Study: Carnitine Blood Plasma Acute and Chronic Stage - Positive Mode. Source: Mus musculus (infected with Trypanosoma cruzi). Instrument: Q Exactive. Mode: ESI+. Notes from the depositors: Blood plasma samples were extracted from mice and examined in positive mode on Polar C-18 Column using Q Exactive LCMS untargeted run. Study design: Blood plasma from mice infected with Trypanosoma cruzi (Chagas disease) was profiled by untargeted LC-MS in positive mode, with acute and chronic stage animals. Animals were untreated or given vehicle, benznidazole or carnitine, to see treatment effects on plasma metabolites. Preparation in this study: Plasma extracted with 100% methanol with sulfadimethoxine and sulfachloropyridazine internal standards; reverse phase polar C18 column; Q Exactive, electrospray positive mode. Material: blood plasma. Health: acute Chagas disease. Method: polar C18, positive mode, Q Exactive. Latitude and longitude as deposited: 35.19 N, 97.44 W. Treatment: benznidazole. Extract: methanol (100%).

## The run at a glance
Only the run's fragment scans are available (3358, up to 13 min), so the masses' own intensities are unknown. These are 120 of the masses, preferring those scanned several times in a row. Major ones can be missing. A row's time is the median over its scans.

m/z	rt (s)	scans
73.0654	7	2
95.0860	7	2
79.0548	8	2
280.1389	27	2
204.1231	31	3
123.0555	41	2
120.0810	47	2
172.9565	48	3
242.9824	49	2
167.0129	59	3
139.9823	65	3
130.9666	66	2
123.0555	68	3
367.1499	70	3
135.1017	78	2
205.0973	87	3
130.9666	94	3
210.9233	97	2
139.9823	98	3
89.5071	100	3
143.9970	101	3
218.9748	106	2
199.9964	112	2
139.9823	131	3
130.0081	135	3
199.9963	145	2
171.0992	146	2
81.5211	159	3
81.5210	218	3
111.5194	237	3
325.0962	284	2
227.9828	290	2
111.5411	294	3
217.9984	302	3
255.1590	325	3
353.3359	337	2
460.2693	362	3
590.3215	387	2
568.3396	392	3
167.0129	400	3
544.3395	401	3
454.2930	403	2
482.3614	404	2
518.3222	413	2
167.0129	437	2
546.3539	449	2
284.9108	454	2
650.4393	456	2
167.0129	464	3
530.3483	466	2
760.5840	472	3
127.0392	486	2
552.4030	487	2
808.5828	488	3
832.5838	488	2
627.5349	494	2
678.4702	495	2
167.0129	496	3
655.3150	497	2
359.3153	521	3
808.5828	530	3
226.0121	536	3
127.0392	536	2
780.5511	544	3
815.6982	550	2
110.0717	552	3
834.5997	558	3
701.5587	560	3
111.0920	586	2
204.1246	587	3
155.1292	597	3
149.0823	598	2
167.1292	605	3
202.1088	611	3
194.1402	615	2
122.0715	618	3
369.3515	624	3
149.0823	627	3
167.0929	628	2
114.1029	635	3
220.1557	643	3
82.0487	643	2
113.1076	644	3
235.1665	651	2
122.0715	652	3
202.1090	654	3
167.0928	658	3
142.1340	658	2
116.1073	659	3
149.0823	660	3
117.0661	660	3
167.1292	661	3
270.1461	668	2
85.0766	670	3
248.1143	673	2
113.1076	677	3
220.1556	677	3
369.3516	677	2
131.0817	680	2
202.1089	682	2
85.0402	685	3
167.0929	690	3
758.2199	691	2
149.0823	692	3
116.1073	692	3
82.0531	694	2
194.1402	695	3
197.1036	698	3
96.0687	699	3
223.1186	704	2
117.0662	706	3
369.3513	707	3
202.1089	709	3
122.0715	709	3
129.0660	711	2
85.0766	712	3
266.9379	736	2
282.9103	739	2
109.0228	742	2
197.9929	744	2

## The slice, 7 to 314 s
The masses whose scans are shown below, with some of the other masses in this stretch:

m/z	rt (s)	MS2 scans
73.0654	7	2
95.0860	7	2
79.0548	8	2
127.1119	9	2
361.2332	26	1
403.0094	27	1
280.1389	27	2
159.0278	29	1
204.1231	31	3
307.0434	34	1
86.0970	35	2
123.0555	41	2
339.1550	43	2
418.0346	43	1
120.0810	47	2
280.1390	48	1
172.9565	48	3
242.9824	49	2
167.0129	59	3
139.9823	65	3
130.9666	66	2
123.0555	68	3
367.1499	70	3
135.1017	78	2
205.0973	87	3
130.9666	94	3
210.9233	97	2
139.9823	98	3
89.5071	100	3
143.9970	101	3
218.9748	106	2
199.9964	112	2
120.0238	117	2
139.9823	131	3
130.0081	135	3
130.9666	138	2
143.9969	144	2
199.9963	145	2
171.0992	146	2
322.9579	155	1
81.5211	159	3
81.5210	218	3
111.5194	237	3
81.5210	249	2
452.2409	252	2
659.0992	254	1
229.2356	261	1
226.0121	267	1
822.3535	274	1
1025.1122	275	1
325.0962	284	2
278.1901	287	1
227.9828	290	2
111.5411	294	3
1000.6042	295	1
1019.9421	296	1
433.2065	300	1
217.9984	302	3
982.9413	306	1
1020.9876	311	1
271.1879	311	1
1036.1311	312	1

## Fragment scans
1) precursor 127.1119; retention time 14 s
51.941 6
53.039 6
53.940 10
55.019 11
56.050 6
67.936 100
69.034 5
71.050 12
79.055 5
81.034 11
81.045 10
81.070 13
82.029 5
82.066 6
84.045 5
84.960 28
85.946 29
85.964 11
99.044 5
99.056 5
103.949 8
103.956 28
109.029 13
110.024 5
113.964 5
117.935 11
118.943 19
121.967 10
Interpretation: Tentative composition C8H15O+. Much of the strong signal is not assigned to this ion.

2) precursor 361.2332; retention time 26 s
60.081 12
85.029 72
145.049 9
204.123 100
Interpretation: Formula candidates: C17H33N2O6+ 0.78. If right, neutral C17H32N2O6, [M+H]+. Assuming C17H33N2O6+: fragment formulas: 204.123 C9H18NO4+, 145.049 C6H9O4+, 85.029 C4H5O2+, 60.081 C3H10N+.

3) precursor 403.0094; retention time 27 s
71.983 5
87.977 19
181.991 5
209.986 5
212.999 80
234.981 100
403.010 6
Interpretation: Likely inorganic or metal-containing ion. Confidence 0.80.

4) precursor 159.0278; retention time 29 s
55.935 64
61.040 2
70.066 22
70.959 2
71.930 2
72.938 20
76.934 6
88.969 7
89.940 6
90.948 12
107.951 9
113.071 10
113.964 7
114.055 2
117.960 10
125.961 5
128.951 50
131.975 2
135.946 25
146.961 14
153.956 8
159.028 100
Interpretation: Tentative composition C5H4N4NaO+. This ion alone may not settle the call.

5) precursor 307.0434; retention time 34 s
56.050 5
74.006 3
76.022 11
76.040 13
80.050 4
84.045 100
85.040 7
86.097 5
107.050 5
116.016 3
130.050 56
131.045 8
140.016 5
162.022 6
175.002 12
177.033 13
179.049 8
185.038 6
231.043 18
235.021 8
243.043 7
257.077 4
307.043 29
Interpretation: Losses from the precursor: C5H8O4 to 175.002. Small ions: 130.050 C5H8NO3+, 86.097 C5H12N+, 85.040 C3H5N2O+, 84.045 C4H6NO+, 76.040 C2H6NO2+, 56.050 C3H6N+. Often a marker: 84.045 (glutamate or glutamine fragment); isomers are possible. Formula candidates: C8H12N4O7P+ 0.10.

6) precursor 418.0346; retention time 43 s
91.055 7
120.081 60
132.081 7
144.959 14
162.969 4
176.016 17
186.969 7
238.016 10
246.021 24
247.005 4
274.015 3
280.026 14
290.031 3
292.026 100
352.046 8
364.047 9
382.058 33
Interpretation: Losses from the precursor: HCl to 382.058. Small ions: 132.081 C9H10N+, 120.081 C8H10N+, 91.055 C7H7+. Often a marker: 120.081 (phenylalanine immonium); isomers are possible.

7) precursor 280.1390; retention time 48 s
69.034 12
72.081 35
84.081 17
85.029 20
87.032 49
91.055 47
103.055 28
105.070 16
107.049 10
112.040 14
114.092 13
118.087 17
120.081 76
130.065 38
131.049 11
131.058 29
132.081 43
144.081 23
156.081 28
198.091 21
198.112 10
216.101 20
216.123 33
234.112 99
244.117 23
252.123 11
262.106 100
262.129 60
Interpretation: Tentative composition C11H22NO7+. Confidence 0.54.
Possible structures for C11H21NO7 [M+H]+ (probability):
  CC(C)C(NC(C=O)C(O)C(O)C(O)CO)C(=O)O (27%)
  N-(1-Deoxy-1-fructosyl)valine, CC(C)C(NCC1(O)OC(CO)C(O)C1O)C(=O)O (9%)
  CC(C)C(NCC(=O)C(O)C(O)C(O)CO)C(=O)O (5%)
  N-(1-deoxy-fructopyranos-1-yl)-valine betaine, CC(C)C(NCC1(O)OCC(O)C(O)C1O)C(=O)O (5%)
  something else (54%)
Peak assignments:
  262.129 C11H20NO6+
  198.112 C10H16NO3+
  144.081 C10H10N+
  132.081 C9H10N+
  131.049 C9H7O+
  130.065 C9H8N+
  120.081 C8H10N+
  118.087 C5H12NO2+
  114.092 C6H12NO+
  112.040 C5H6NO2+
  107.049 C7H7O+
  105.070 C8H9+
  103.055 C8H7+
  91.055 C7H7+
  85.029 C4H5O2+
  84.081 C5H10N+
  72.081 C4H10N+
  69.034 C4H5O+

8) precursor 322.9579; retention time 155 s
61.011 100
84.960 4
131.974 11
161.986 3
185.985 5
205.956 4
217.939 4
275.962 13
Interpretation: No confident match or formula.

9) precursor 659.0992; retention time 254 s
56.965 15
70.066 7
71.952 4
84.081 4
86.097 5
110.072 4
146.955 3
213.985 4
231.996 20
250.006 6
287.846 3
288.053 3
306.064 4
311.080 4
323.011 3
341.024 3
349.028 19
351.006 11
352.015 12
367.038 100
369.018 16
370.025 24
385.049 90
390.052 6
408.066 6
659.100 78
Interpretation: Small ions: 70.066 C4H8N+. Formula candidates: C28H23N2O17+ 0.12.

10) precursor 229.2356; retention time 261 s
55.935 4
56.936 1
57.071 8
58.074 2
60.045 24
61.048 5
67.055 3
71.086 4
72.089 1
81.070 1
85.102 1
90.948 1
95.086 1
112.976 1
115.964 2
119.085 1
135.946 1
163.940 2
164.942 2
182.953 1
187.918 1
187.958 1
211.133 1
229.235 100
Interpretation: Likely formula C14H29NO ([M+H]+, ion C14H30NO+). What was isolated is the M+1 isotope of that ion. Confidence 0.87.

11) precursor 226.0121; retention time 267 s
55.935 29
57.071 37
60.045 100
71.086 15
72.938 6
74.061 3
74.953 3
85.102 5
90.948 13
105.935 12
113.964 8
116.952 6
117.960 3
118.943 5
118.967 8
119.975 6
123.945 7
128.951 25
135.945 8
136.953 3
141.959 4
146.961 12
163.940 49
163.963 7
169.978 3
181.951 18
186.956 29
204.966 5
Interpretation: Likely inorganic or metal-containing ion. Confidence 0.80.

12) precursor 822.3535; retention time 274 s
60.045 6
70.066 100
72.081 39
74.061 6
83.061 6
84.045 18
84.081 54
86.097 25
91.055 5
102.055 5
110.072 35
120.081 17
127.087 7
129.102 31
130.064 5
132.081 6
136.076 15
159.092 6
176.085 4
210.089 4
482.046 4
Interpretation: Small ions: 159.092 C10H11N2+, 132.081 C9H10N+, 129.102 C6H13N2O+, 127.087 C6H11N2O+, 120.081 C8H10N+, 110.072 C5H8N3+, 102.055 C4H8NO2+, 86.097 C5H12N+, 84.081 C5H10N+, 84.045 C4H6NO+, 83.061 C4H7N2+, 74.061 C3H8NO+, 72.081 C4H10N+, 70.066 C4H8N+, 60.045 C2H6NO+. Often a marker: 120.081 (phenylalanine immonium), 110.072 (histidine immonium), 86.097 (leucine or isoleucine immonium); isomers are possible.

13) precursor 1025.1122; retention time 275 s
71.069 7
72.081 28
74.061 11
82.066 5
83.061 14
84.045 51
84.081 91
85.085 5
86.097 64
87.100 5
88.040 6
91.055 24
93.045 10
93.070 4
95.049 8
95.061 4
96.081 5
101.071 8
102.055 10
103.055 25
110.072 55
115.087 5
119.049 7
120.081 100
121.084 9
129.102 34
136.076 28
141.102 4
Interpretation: Small ions: 136.076 C8H10NO+, 120.081 C8H10N+, 115.087 C5H11N2O+, 110.072 C5H8N3+, 103.055 C8H7+, 102.055 C4H8NO2+, 101.071 C4H9N2O+, 95.049 C6H7O+, 93.045 C5H5N2+, 91.055 C7H7+, 88.040 C3H6NO2+, 86.097 C5H12N+, 84.081 C5H10N+, 84.045 C4H6NO+, 83.061 C4H7N2+, 74.061 C3H8NO+, 72.081 C4H10N+. Often a marker: 136.076 (tyrosine immonium), 120.081 (phenylalanine immonium), 110.072 (histidine immonium); isomers are possible.

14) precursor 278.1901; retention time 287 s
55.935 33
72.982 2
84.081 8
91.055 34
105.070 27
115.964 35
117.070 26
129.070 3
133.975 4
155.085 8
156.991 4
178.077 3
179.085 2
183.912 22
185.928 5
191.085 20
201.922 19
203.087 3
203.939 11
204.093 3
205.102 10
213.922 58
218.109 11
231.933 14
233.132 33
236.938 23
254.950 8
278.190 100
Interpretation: The ion is C20H24N+.

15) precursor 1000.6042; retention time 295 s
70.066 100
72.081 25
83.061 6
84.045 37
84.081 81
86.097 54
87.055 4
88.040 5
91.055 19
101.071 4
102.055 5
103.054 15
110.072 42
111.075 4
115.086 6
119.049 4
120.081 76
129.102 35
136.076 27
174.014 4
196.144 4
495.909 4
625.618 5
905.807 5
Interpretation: Small ions: 120.081 C8H10N+, 115.086 C5H11N2O+, 110.072 C5H8N3+, 103.054 C8H7+, 102.055 C4H8NO2+, 91.055 C7H7+, 86.097 C5H12N+, 84.081 C5H10N+, 84.045 C4H6NO+, 83.061 C4H7N2+, 72.081 C4H10N+, 70.066 C4H8N+. Often a marker: 120.081 (phenylalanine immonium), 110.072 (histidine immonium), 91.055 (benzyl or tropylium); isomers are possible.

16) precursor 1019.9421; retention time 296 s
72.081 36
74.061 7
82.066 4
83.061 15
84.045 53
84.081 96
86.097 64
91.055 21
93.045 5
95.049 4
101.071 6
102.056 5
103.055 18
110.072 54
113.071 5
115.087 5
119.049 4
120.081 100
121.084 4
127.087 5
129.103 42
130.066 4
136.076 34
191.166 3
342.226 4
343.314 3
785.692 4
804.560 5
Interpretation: Small ions: 136.076 C8H10NO+, 129.103 C6H13N2O+, 120.081 C8H10N+, 110.072 C5H8N3+, 103.055 C8H7+, 102.056 C4H8NO2+, 101.071 C4H9N2O+, 93.045 C5H5N2+, 91.055 C7H7+, 86.097 C5H12N+, 84.081 C5H10N+, 84.045 C4H6NO+, 83.061 C4H7N2+, 74.061 C3H8NO+, 72.081 C4H10N+. Often a marker: 136.076 (tyrosine immonium), 120.081 (phenylalanine immonium), 110.072 (histidine immonium); isomers are possible.

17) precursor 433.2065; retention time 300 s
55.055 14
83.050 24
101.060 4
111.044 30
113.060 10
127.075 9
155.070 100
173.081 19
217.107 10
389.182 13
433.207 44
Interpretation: [M+H]+ of C20H32O10; best candidate, uncertain: 1,4,7,14,17,20-hexaoxacyclohexacosane-8,13,21,26-tetrone, O=C1CCCCC(=O)OCCOCCOC(=O)CCCCC(=O)OCCOCCO1. Confidence 0.65.
Possible structures for C20H32O10 [M+H]+ (probability):
  1,4,7,14,17,20-hexaoxacyclohexacosane-8,13,21,26-tetrone, O=C1CCCCC(=O)OCCOCCOC(=O)CCCCC(=O)OCCOCCO1 (65%)
  something else (35%)
Peak assignments:
  433.207 precursor
  389.182 C18H29O9+
  217.107 C10H17O5+
  173.081 C8H13O4+
  155.070 C8H11O3+
  127.075 C7H11O2+
  113.060 C6H9O2+
  111.044 C6H7O2+
  101.060 C5H9O2+
  83.050 C5H7O+
  55.055 C4H7+

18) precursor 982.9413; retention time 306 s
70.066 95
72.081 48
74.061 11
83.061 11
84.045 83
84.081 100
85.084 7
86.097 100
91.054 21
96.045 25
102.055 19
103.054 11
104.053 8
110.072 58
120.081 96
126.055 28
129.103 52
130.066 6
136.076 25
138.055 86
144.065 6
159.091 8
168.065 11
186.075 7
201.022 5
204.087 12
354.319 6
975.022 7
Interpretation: Small ions: 159.091 C10H11N2+, 144.065 C6H10NO3+, 130.066 C9H8N+, 129.103 C6H13N2O+, 120.081 C8H10N+, 110.072 C5H8N3+, 103.054 C8H7+, 102.055 C4H8NO2+, 96.045 C5H6NO+, 91.054 C7H7+, 86.097 C5H12N+, 84.081 C5H10N+, 84.045 C4H6NO+, 83.061 C4H7N2+, 74.061 C3H8NO+, 72.081 C4H10N+, 70.066 C4H8N+. Often a marker: 120.081 (phenylalanine immonium), 110.072 (histidine immonium), 91.054 (benzyl or tropylium); isomers are possible.

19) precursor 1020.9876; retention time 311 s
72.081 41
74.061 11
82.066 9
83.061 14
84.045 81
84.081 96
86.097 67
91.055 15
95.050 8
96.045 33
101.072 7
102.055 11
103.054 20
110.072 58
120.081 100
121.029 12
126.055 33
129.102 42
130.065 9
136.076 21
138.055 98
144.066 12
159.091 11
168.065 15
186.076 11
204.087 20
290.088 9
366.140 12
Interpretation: Small ions: 159.091 C10H11N2+, 144.066 C6H10NO3+, 130.065 C9H8N+, 120.081 C8H10N+, 110.072 C5H8N3+, 103.054 C8H7+, 102.055 C4H8NO2+, 101.072 C4H9N2O+, 96.045 C5H6NO+, 95.050 C6H7O+, 91.055 C7H7+, 86.097 C5H12N+, 84.081 C5H10N+, 84.045 C4H6NO+, 83.061 C4H7N2+, 82.066 C5H8N+, 74.061 C3H8NO+, 72.081 C4H10N+. Often a marker: 120.081 (phenylalanine immonium), 110.072 (histidine immonium), 86.097 (leucine or isoleucine immonium); isomers are possible.

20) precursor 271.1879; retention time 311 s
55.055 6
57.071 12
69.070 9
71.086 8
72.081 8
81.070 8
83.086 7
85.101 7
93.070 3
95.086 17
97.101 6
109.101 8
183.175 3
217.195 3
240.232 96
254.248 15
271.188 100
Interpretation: The ion is C13H28NaO4+. This ion alone may not settle the call.

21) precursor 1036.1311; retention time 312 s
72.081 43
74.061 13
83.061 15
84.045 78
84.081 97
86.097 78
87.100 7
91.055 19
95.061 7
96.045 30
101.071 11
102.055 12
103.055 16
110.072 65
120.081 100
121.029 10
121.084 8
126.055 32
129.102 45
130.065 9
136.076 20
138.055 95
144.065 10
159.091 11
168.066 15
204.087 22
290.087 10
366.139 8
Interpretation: Small ions: 159.091 C10H11N2+, 130.065 C9H8N+, 126.055 C6H8NO2+, 120.081 C8H10N+, 110.072 C5H8N3+, 103.055 C8H7+, 102.055 C4H8NO2+, 101.071 C4H9N2O+, 96.045 C5H6NO+, 95.061 C5H7N2+, 91.055 C7H7+, 86.097 C5H12N+, 84.081 C5H10N+, 84.045 C4H6NO+, 83.061 C4H7N2+, 74.061 C3H8NO+, 72.081 C4H10N+. Often a marker: 120.081 (phenylalanine immonium), 110.072 (histidine immonium), 91.055 (benzyl or tropylium); isomers are possible.

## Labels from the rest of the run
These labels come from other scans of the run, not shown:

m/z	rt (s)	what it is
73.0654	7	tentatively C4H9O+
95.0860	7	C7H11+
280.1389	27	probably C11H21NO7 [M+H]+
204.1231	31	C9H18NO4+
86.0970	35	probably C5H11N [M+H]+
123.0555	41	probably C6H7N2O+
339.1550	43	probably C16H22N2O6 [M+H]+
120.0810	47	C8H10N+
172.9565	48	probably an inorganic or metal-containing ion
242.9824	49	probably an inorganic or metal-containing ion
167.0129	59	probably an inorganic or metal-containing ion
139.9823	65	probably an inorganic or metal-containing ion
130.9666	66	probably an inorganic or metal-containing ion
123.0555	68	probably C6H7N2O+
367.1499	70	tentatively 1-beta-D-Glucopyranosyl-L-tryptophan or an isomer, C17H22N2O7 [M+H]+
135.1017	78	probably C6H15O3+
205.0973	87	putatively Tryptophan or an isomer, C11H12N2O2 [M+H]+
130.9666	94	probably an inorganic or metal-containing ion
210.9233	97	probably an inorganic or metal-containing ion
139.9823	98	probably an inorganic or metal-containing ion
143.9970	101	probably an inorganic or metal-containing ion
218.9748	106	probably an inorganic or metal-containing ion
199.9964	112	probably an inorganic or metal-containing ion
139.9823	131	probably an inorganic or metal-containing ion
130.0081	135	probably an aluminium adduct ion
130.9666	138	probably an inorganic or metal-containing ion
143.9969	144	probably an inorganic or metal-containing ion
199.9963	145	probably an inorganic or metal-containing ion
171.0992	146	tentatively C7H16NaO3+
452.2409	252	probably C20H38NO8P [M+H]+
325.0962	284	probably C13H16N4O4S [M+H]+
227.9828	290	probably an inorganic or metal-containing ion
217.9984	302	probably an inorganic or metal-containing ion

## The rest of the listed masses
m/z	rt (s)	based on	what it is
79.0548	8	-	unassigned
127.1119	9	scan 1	tentatively C8H15O+ (the spectrum may be mixed)
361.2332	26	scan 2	unassigned
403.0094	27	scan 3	probably an inorganic or metal-containing ion
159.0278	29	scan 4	tentatively C5H4N4NaO+
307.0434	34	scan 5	unassigned
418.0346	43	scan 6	unassigned
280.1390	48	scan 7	tentatively C11H22NO7+
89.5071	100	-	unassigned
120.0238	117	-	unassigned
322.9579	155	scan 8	unassigned
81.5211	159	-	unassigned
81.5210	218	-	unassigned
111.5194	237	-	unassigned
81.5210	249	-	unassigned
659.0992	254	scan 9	unassigned
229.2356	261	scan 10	perhaps an isotope peak of C14H30NO+
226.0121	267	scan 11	probably an inorganic or metal-containing ion
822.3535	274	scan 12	unassigned
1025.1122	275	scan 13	unassigned
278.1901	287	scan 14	probably C20H24N+
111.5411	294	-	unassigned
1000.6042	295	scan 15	unassigned
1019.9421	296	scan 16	unassigned
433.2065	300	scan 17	tentatively 1,4,7,14,17,20-hexaoxacyclohexacosane-8,13,21,26-tetrone, C20H32O10 [M+H]+, usually a lab contaminant
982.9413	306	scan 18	unassigned
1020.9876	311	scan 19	unassigned
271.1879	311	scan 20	probably C13H28NaO4+
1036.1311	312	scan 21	unassigned